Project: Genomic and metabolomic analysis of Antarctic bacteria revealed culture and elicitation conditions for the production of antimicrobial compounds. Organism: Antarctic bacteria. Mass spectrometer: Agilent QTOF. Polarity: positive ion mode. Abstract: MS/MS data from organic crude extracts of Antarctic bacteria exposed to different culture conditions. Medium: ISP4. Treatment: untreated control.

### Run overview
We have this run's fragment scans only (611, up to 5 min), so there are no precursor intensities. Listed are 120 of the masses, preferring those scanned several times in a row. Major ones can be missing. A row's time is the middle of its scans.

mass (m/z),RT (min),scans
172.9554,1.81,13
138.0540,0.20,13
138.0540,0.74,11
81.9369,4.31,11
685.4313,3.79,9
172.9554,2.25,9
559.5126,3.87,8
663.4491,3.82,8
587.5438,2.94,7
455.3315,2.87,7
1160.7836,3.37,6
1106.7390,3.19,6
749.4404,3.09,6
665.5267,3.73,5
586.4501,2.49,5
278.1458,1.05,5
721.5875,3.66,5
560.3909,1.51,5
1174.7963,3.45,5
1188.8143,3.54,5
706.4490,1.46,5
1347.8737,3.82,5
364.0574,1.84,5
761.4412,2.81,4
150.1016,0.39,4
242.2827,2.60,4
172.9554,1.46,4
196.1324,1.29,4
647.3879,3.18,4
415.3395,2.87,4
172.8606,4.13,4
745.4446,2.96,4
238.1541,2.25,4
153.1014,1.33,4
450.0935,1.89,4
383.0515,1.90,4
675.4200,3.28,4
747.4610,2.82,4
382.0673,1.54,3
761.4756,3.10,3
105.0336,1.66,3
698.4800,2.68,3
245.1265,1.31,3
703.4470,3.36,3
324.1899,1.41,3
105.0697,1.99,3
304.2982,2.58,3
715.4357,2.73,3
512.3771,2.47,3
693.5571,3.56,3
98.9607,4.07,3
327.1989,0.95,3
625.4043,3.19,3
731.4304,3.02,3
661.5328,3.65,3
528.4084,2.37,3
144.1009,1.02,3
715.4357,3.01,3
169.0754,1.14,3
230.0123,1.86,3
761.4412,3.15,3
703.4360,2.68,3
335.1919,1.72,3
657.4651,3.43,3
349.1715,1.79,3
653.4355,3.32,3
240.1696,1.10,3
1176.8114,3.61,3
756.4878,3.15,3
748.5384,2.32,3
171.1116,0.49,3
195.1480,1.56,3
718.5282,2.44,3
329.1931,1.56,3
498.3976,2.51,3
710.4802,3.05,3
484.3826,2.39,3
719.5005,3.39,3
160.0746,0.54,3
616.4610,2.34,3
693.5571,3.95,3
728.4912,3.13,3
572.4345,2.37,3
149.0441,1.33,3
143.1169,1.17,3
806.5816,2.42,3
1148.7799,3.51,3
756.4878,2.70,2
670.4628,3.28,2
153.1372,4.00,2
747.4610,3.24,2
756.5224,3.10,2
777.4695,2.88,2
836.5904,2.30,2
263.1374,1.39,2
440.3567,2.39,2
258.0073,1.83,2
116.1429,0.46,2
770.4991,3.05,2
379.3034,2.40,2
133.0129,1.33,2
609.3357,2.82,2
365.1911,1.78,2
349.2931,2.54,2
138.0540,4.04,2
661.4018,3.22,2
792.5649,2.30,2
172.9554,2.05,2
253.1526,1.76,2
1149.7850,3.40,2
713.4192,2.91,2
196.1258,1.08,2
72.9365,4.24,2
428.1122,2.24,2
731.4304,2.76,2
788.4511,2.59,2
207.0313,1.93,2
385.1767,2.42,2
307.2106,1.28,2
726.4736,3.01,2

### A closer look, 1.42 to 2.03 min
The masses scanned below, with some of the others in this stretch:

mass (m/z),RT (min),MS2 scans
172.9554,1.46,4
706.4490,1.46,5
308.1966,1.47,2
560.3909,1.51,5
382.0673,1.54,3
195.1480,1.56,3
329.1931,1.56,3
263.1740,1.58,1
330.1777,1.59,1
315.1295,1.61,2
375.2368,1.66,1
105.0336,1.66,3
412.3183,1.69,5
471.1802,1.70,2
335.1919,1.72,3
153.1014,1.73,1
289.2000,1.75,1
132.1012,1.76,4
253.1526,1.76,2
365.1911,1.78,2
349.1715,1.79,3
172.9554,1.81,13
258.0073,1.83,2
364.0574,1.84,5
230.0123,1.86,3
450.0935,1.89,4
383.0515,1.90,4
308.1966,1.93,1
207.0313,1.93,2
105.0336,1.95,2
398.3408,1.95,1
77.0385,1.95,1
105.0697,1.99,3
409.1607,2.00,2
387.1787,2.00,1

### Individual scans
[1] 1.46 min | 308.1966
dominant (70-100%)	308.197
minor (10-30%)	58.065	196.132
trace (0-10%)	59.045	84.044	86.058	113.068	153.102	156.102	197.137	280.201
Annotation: Best ion formula, uncertain: C16H26N3O3+. (p = 0.68).
Annotated peaks: 308.197: C16H26N3O3+ (precursor) | 280.201: C15H26N3O2+ (CO lost) | 196.132: C11H18NO2+ | 156.102: C8H14NO2+ | 153.102: C8H13N2O+ | 86.058: C4H8NO+ | 84.044: C4H6NO+ | 58.065: C3H8N+

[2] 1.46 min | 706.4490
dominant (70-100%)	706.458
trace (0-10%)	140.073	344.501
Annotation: Best ion formula, uncertain: C39H64NO10+. A better scan would help confirm this.

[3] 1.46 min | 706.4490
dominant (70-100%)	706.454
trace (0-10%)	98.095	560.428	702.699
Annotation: Best ion formula, uncertain: C39H64NO10+. A better scan would help confirm this. (p = 0.69).
Structure candidates for C39H63NO10 [M+H]+, most likely first: 26% beta-Chaconine, CC1CCC2C(C)C3C(CC4C5CC=C6CC(OC7OC(CO)C(O)C(O)C7OC7OC(C)C(O)C(O)C7O)CCC6(C)C5CCC43C)N2C1 | 9% beta2-Chaconine, CC1CCC2C(C)C3C(CC4C5CC=C6CC(OC7OC(CO)C(OC8OC(C)C(O)C(O)C8O)C(O)C7O)CCC6(C)C5CCC43C)N2C1 | 65% other
Annotated peaks: 706.454: C39H64NO10+ (precursor) | 560.428: C34H58NO5+ | 98.095: C6H12N+

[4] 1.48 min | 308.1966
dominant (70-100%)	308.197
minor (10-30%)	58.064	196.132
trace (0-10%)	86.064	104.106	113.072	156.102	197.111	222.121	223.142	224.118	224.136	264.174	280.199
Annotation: Best ion formula, uncertain: C16H26N3O3+. (p = 0.57).
Annotated peaks: 308.197: C16H26N3O3+ (precursor) | 280.199: C15H26N3O2+ (CO lost) | 224.118: C14H14N3+ | 223.142: C12H19N2O2+ (C4H7NO lost) | 222.121: C11H16N3O2+ (C5H10O lost) | 196.132: C11H18NO2+ | 156.102: C8H14NO2+ | 104.106: C5H14NO+ | 58.064: C3H8N+

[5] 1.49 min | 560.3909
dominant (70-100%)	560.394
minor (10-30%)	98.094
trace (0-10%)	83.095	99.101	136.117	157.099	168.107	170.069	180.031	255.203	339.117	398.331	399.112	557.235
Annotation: Best ion formula, uncertain: C33H54NO6+.

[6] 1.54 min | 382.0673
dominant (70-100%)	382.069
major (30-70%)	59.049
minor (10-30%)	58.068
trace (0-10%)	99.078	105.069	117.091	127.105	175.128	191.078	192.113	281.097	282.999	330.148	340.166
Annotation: Formula only (level 4): ion C16H14F2N3O4S+; adduct uncertain.
Annotated peaks: 382.069: C16H14F2N3O4S+ (precursor) | 105.069: C8H9+ | 59.049: C3H7O+

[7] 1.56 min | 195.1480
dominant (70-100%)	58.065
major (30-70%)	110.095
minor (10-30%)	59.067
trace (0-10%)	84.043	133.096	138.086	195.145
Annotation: Composition C11H19N2O+; not identified further. (p = 1.00).
Annotated peaks: 110.095: C7H12N+ (C4H7NO lost) | 84.043: C4H6NO+ | 58.065: C3H8N+

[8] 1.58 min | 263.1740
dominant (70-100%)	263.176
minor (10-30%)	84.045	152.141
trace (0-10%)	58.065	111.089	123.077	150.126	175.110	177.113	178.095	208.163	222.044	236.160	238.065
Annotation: Fragments with one fitting formula: 84.045 C4H6NO+, 58.065 C3H8N+. Formula: undetermined. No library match.

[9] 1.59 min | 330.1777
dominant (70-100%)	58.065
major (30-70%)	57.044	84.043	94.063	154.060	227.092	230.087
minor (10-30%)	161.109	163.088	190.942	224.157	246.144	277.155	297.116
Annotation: Best ion formula, uncertain: C16H25N3NaO3+. This ion alone may not settle the call. (p = 0.61).
Annotated peaks: 277.155: C15H21N2O3+ (CH4NNa lost) | 246.144: C13H21NNaO2+ (C3H4N2O lost) | 230.087: C10H13N3NaO2+ | 94.063: C4H9NNa+ | 58.065: C3H8N+ | 57.044: C2H5N2+

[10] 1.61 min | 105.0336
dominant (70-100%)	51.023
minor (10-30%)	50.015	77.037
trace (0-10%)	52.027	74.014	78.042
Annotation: Best ion formula, uncertain: C7H5O+. (p = 0.85).
Annotated peaks: 77.037: C6H5+ (CO lost) | 51.023: C4H3+ (C3H2O lost)

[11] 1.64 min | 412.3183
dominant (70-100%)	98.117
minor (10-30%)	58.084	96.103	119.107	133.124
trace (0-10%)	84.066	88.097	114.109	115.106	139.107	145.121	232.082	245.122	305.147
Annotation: Composition C27H42NO2+; not identified further. A better scan would help confirm this.

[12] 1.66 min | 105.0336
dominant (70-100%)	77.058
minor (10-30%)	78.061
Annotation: Best ion formula, uncertain: C7H5O+. A better scan would help confirm this. Some main peaks are unassigned, so the spectrum may be mixed.

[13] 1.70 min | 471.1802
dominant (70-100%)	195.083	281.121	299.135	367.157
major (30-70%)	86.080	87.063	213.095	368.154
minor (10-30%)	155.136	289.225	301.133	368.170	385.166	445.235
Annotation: Composition C20H32NaO11+; not identified further. A better scan would help confirm this.

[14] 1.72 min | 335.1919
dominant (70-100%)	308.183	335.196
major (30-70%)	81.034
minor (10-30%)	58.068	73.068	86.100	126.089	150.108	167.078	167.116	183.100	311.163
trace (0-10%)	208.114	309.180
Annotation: Losses from the precursor: HCN to 308.183. Formula: undetermined. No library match.

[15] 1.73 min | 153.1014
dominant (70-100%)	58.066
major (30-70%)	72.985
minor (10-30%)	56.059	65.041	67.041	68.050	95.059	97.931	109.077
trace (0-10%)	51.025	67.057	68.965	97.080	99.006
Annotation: Best ion formula, uncertain: C8H13N2O+. A better scan would help confirm this. (p = 0.84).
Structure candidates for C8H14N2O2 [M+H-H2O]+, most likely first: 15% Levetiracetam, CCC(C(N)=O)N1CCCC1=O | 85% other
Annotated peaks: 109.077: C6H9N2+ (C2H4O lost) | 95.059: C5H7N2+ (C3H6O lost) | 68.050: C4H6N+ (C4H7NO lost) | 58.066: C3H8N+ (C5H5NO lost)

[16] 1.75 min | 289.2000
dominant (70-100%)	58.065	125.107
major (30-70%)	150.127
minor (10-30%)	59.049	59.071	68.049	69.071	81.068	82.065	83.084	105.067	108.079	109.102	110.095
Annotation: Fragments with one fitting formula: 125.107 C7H13N2+, 109.102 C8H13+, 83.084 C6H11+, 69.071 C5H9+, 59.049 C3H7O+, 58.065 C3H8N+. Formula: undetermined. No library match.

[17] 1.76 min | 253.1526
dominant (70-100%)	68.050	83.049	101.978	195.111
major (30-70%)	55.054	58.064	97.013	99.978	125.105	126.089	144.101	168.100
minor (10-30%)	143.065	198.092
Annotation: Fragments with one fitting formula: 68.050 C4H6N+, 58.064 C3H8N+, 55.054 C4H7+. Tentative formulas, best first: C13H21N2O3+ 0.16. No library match.

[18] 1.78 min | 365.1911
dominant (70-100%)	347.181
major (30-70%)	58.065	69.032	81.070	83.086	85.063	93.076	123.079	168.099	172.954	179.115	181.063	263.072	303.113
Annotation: Losses from the precursor: H2O to 347.181. Fragments with one fitting formula: 83.086 C6H11+, 81.070 C6H9+, 58.065 C3H8N+. Formula: undetermined. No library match.

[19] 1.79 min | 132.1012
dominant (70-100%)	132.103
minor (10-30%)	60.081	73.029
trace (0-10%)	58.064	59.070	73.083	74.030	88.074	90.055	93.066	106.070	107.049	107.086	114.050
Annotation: C6H14NO2+; most likely C6H13NO2 as [M+H]+. No structure assigned. (p = 0.92).
Annotated peaks: 132.103: C6H14NO2+ (precursor) | 90.055: C3H8NO2+ (C3H6 lost) | 88.074: C4H10NO+ (C2H4O lost) | 73.029: C3H5O2+ (C3H9N lost) | 60.081: C3H10N+ (C3H4O2 lost) | 58.064: C3H8N+ (C3H6O2 lost)

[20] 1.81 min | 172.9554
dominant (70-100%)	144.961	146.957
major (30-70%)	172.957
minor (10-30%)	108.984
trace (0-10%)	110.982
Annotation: Best ion formula, uncertain: C7H3Cl2O+. Possibly formed in the source. (p = 0.81).
Annotated peaks: 172.957: C7H3Cl2O+ (precursor) | 144.961: C6H3Cl2+ (CO lost)

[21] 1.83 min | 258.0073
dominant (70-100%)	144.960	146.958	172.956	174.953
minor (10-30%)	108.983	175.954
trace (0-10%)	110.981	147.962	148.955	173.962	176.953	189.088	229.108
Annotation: Composition C11H10Cl2NO2+; not identified further. (p = 0.99).
Annotated peaks: 172.956: C7H3Cl2O+ (C4H7NO lost) | 148.955: C5H3Cl2O+ | 144.960: C6H3Cl2+

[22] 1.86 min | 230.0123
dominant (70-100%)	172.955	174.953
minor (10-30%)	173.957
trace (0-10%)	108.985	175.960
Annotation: Best ion formula, uncertain: C10H10Cl2NO+. Some main peaks are unassigned, so the spectrum may be mixed.

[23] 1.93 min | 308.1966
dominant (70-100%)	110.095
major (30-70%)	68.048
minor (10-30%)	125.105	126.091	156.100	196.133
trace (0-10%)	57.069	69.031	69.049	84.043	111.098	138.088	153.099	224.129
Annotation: C16H26N3O3+; most likely C16H25N3O3 as [M+H]+. No structure assigned. A better scan would help confirm this. (p = 0.73).
Annotated peaks: 224.129: C12H18NO3+ (C4H8N2 lost) | 196.133: C11H18NO2+ | 156.100: C8H14NO2+ | 138.088: C3H12N3O3+ | 126.091: C7H12NO+ | 110.095: C7H12N+ | 84.043: C4H6NO+ | 68.048: C4H6N+ | 57.069: C4H9+

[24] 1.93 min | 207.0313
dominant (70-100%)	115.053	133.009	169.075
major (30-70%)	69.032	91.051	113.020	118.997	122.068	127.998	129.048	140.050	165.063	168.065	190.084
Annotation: Best ion formula, uncertain: C11H8KN2+. This ion alone may not settle the call. Some main peaks are unassigned, so the spectrum may be mixed.

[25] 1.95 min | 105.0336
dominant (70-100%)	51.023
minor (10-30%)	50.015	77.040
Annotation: Best ion formula, uncertain: C7H5O+. (p = 0.85).
Annotated peaks: 77.040: C6H5+ (CO lost) | 51.023: C4H3+ (C3H2O lost)

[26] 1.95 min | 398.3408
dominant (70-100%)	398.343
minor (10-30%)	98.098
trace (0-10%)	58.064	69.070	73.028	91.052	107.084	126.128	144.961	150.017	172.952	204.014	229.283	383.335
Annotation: Composition C27H44NO+; not identified further.

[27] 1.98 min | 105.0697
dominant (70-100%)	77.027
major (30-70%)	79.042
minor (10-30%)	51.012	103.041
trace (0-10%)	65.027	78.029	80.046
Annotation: Best ion formula, uncertain: C8H9+. A better scan would help confirm this. Some main peaks are unassigned, so the spectrum may be mixed.

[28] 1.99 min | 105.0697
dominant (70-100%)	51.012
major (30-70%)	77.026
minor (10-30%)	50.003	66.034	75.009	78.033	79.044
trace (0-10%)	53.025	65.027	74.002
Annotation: Best ion formula, uncertain: C8H9+. Some main peaks are unassigned, so the spectrum may be mixed.

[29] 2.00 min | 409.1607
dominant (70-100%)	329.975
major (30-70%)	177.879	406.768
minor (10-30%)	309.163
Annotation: Best ion formula, uncertain: C22H26NaO6+. A better scan would help confirm this.

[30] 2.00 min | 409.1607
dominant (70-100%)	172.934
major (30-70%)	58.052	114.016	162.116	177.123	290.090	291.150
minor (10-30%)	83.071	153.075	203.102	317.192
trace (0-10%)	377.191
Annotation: Best ion formula, uncertain: C22H26NaO6+. A better scan would help confirm this.

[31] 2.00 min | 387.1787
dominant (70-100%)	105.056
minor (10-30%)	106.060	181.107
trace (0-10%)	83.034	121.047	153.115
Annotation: C22H27O6+; most likely C22H26O6 as [M+H]+. No structure assigned. A better scan would help confirm this. (p = 0.70).
Structure candidates for C22H26O6 [M+H]+, most likely first: 34% Cc1ccc(C2OC3COC(c4ccc(C)cc4)OC3C(C(O)CO)O2)cc1 | 66% other
Annotated peaks: 181.107: C7H17O5+ | 105.056: C4H9O3+

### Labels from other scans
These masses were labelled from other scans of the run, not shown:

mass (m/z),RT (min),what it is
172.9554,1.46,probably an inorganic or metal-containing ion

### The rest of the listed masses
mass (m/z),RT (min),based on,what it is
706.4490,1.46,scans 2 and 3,tentatively C39H64NO10+
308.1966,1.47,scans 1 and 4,tentatively C16H26N3O3+
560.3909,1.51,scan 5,tentatively C33H54NO6+
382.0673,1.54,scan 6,C16H14F2N3O4S+
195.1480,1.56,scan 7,C11H19N2O+
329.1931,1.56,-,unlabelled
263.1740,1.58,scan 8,unlabelled
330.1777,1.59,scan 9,tentatively C16H25N3NaO3+
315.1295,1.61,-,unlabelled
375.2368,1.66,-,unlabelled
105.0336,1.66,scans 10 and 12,tentatively C7H5O+
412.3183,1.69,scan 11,probably C27H42NO2+
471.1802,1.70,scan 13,probably C20H32NaO11+
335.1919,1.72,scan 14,unlabelled
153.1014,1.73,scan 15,tentatively C8H13N2O+
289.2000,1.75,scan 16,unlabelled
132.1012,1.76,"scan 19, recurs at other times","probably C6H13NO2 [M+H]+ (perhaps background, or a peak's tail)"
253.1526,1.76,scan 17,unlabelled
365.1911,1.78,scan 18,unlabelled
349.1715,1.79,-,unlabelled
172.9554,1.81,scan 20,tentatively C7H3Cl2O+
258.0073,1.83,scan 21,C11H10Cl2NO2+
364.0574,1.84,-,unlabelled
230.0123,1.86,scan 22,tentatively C10H10Cl2NO+ (the spectrum may be mixed)
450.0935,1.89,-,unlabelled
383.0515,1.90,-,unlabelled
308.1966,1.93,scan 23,probably C16H25N3O3 [M+H]+
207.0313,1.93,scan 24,tentatively C11H8KN2+ (the spectrum may be mixed)
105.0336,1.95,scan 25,tentatively C7H5O+
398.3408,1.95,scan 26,probably C27H44NO+
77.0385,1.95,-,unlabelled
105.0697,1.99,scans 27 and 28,tentatively C8H9+ (the spectrum may be mixed)
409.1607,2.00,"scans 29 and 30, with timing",probably [M+Na]+ of the molecule that gives 387.1787 (C22H26O6)
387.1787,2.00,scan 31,probably C22H26O6 [M+H]+

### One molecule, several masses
- At 2.00 min, 2 masses probably come from one molecule, C22H26O6: 387.1787 [M+H]+ and 409.1607 [M+Na]+.